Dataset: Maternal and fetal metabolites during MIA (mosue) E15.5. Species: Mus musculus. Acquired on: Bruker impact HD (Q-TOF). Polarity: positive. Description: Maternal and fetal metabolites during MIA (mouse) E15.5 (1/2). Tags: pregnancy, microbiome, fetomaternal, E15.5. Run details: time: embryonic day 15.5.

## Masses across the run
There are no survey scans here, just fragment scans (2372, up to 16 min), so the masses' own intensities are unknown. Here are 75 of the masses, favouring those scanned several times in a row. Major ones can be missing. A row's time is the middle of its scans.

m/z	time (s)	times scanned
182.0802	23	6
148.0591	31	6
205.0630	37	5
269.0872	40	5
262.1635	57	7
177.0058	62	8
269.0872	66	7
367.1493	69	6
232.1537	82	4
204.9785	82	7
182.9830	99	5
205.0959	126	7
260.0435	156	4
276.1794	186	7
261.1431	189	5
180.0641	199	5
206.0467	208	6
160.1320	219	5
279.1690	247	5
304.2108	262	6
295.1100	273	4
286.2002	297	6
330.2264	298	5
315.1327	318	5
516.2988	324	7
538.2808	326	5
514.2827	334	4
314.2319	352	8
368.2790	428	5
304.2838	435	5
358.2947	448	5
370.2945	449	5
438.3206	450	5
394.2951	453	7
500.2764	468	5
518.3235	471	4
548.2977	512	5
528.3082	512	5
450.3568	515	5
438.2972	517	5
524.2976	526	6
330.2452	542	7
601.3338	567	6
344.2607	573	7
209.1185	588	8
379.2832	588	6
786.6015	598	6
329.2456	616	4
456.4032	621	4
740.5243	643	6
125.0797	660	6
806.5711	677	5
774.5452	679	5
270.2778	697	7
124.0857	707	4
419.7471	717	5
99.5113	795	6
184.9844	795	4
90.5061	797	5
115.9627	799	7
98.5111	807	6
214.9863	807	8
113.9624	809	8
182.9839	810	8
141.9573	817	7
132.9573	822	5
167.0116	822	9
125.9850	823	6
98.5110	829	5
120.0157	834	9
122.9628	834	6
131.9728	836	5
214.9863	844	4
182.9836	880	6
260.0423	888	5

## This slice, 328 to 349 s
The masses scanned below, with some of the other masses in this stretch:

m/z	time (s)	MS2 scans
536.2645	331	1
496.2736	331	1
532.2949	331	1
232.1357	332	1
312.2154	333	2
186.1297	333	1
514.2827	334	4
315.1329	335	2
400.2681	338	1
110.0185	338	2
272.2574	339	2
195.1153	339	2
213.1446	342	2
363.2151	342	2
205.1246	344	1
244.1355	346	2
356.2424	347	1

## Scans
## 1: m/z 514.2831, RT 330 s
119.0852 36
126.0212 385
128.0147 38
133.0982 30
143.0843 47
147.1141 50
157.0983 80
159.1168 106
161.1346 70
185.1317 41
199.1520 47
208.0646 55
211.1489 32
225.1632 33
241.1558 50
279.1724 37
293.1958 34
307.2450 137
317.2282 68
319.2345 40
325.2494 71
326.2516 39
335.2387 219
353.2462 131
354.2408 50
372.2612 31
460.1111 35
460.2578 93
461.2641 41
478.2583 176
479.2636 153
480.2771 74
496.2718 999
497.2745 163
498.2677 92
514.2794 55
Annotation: C26H44NO7S+; most likely C26H43NO7S as [M+H]+. No structure assigned. (p = 0.83). Class: Steroids and steroid derivatives.
Candidates for C26H43NO7S [M+H]+, with the chance of each:
- CC(CCC(=O)NCCS(=O)(=O)O)C1CCC2C3C(=O)C(O)C4CC(O)CCC4(C)C3CCC12C (in silico) (0.11)
- 7-oxo-taurodeoxycholate, CC(CCC(=O)NCCS(=O)(=O)O)C1CCC2C3C(=O)CC4CC(O)CCC4(C)C3CC(O)C12C (0.09)
- not listed (0.80)
Peak formulas, by exact mass:
- 514.2794 C26H44NO7S+ (precursor)
- 496.2718 C26H42NO6S+
- 478.2583 C26H40NO5S+
- 325.2494 C23H33O+
- 241.1558 C17H21O+
- 185.1317 C14H17+
- 161.1346 C9H21S+
- 159.1168 C12H15+
- 143.0843 C11H11+
- 126.0212 C2H8NO3S+

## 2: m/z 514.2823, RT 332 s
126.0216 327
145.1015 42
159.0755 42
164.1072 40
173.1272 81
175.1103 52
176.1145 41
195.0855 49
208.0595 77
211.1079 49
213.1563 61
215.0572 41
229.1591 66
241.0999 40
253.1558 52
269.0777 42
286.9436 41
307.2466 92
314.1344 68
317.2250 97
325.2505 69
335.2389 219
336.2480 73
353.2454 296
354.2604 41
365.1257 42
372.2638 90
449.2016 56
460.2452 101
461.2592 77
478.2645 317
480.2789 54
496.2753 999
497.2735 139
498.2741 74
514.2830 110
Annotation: C26H44NO7S+; most likely C26H43NO7S as [M+H]+. No structure assigned.

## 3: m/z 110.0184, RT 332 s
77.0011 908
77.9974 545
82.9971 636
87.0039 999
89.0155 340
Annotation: Likely inorganic or metal-containing ion. A better scan would help confirm this. (p = 0.72)

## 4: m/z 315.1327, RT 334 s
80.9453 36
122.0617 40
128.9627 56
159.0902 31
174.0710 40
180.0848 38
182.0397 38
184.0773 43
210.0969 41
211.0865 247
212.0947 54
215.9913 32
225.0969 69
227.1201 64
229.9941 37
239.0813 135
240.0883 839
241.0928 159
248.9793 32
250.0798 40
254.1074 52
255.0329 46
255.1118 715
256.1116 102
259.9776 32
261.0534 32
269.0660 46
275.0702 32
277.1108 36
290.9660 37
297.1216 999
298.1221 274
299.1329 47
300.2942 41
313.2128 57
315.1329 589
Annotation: C17H19N2O4+; most likely C17H18N2O4 as [M+H]+. No structure assigned. (p = 0.96).
Peak formulas, by exact mass:
- 315.1329 C17H19N2O4+ (precursor)
- 297.1216 C17H17N2O3+
- 255.1118 C15H15N2O2+
- 239.0813 C14H11N2O2+
- 211.0865 C13H11N2O+

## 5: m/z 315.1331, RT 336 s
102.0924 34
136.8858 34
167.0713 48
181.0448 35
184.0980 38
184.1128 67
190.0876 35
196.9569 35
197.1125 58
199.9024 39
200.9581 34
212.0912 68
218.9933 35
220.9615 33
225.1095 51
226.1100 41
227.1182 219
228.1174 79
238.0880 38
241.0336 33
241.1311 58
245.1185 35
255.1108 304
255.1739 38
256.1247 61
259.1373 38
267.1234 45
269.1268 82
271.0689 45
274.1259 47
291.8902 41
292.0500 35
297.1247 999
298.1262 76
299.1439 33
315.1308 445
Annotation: C17H19N2O4+; most likely C17H18N2O4 as [M+H]+. No structure assigned.

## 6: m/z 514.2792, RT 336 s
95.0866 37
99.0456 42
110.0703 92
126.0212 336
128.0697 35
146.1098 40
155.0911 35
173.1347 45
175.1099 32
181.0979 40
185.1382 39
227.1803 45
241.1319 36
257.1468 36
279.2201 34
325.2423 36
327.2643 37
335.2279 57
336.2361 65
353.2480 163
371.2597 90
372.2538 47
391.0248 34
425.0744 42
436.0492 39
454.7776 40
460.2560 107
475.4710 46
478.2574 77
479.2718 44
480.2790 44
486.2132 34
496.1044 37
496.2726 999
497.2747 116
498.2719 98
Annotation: C26H44NO7S+; most likely C26H43NO7S as [M+H]+. No structure assigned. (p = 0.70). Class: Steroids and steroid derivatives.
Peak formulas, by exact mass:
- 496.2726 C26H42NO6S+
- 478.2574 C26H40NO5S+
- 372.2538 C20H38NO3S+
- 371.2597 C21H39O3S+
- 336.2361 C16H34NO6+
- 227.1803 C14H27S+
- 173.1347 C10H21S+
- 126.0212 C2H8NO3S+

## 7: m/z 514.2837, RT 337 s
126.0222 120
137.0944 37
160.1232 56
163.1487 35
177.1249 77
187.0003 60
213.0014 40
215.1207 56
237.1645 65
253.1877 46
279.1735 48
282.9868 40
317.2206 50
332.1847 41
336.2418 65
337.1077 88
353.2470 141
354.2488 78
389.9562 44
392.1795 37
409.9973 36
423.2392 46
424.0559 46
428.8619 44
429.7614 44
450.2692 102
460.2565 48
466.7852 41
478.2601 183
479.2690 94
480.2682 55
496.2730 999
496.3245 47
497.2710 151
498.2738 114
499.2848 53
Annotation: Best ion formula, uncertain: C26H44NO7S+. (p = 0.57). Class: Steroids and steroid derivatives.
Peak formulas, by exact mass:
- 496.2730 C26H42NO6S+
- 478.2601 C26H40NO5S+
- 423.2392 C20H39O7S+
- 354.2488 C16H36NO7+
- 237.1645 C15H25S+
- 177.1249 C12H17O+
- 126.0222 C2H8NO3S+

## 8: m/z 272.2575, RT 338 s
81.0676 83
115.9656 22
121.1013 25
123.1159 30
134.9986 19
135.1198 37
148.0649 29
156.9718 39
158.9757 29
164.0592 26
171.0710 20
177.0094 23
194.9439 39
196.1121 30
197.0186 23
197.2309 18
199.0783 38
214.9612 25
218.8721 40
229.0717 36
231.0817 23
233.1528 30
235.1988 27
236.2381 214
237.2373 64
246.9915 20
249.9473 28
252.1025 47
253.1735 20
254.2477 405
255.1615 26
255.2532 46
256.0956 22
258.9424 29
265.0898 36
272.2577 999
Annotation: C16H34NO2+; most likely C16H33NO2 as [M+H]+. No structure assigned.

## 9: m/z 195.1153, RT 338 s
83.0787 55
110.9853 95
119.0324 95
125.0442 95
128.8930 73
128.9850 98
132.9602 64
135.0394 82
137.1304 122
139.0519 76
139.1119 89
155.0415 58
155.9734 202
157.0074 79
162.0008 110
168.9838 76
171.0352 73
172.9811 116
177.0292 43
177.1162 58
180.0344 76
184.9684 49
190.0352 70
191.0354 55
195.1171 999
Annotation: Mass differences fit C4H8 to 139.0519.

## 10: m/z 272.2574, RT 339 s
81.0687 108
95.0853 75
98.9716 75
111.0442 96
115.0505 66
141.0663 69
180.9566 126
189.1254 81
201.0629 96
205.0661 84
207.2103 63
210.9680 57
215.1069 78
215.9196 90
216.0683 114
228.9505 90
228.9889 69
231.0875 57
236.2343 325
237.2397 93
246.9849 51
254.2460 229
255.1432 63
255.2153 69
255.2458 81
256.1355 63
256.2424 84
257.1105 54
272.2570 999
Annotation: Composition C16H34NO2+; not identified further.

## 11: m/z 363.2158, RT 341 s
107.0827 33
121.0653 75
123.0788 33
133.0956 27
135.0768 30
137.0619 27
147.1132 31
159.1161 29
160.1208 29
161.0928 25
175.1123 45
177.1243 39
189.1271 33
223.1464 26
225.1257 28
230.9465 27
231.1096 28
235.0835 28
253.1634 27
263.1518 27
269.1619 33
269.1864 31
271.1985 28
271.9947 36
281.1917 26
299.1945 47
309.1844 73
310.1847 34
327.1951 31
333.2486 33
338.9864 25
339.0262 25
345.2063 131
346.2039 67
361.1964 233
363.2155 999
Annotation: C21H31O5+; most likely C21H30O5 as [M+H]+. No structure assigned.

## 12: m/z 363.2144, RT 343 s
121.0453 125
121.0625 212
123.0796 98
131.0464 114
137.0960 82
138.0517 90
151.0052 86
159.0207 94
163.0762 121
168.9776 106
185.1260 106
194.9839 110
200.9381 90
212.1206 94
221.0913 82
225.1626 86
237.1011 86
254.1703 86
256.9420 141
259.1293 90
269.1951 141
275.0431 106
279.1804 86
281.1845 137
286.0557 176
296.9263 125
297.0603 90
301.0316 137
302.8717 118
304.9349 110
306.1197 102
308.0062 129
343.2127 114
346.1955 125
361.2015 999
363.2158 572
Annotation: Composition C21H31O5+; not identified further. A better scan would help confirm this. Much of the strong signal is not assigned to this ion.

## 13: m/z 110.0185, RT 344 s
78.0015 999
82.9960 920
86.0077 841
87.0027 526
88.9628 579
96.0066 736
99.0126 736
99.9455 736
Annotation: Likely inorganic or metal-containing ion. A better scan would help confirm this. (p = 0.78)

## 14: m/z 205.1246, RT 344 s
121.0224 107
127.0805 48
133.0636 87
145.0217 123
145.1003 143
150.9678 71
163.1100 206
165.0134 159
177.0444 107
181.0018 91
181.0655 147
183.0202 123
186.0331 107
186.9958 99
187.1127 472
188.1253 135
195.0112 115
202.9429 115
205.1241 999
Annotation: Mass differences fit H2O to 187.1127.

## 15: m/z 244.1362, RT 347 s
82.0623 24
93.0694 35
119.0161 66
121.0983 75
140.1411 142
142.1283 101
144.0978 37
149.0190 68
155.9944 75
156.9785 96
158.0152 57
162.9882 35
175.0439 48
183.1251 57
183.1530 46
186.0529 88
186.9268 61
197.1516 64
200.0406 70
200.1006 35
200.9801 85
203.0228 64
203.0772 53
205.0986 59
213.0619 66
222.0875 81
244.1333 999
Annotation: Fragments with one fitting formula: 140.1411 C9H18N+, 93.0694 C7H9+.

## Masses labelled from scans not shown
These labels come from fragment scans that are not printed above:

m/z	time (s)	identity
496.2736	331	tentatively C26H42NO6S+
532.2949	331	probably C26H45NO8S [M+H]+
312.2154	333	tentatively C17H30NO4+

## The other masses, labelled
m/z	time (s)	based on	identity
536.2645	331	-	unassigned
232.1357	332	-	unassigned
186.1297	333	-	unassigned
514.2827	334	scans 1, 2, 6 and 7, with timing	probably [M+H-H2O]+ of the molecule that gives 532.2949 (C26H45NO8S)
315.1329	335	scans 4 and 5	probably C17H18N2O4 [M+H]+
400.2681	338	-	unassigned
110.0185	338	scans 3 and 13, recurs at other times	probably an inorganic or metal-containing ion (perhaps background, or a peak's tail)
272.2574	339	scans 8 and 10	probably C16H33NO2 [M+H]+
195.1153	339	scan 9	unassigned
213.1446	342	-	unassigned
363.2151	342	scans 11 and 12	probably C21H30O5 [M+H]+
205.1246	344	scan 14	unassigned
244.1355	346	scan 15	unassigned
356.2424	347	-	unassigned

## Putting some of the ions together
- At 331 s, 2 masses probably come from one molecule, C26H45NO8S: 532.2949 [M+H]+ and 514.2827 [M+H-H2O]+.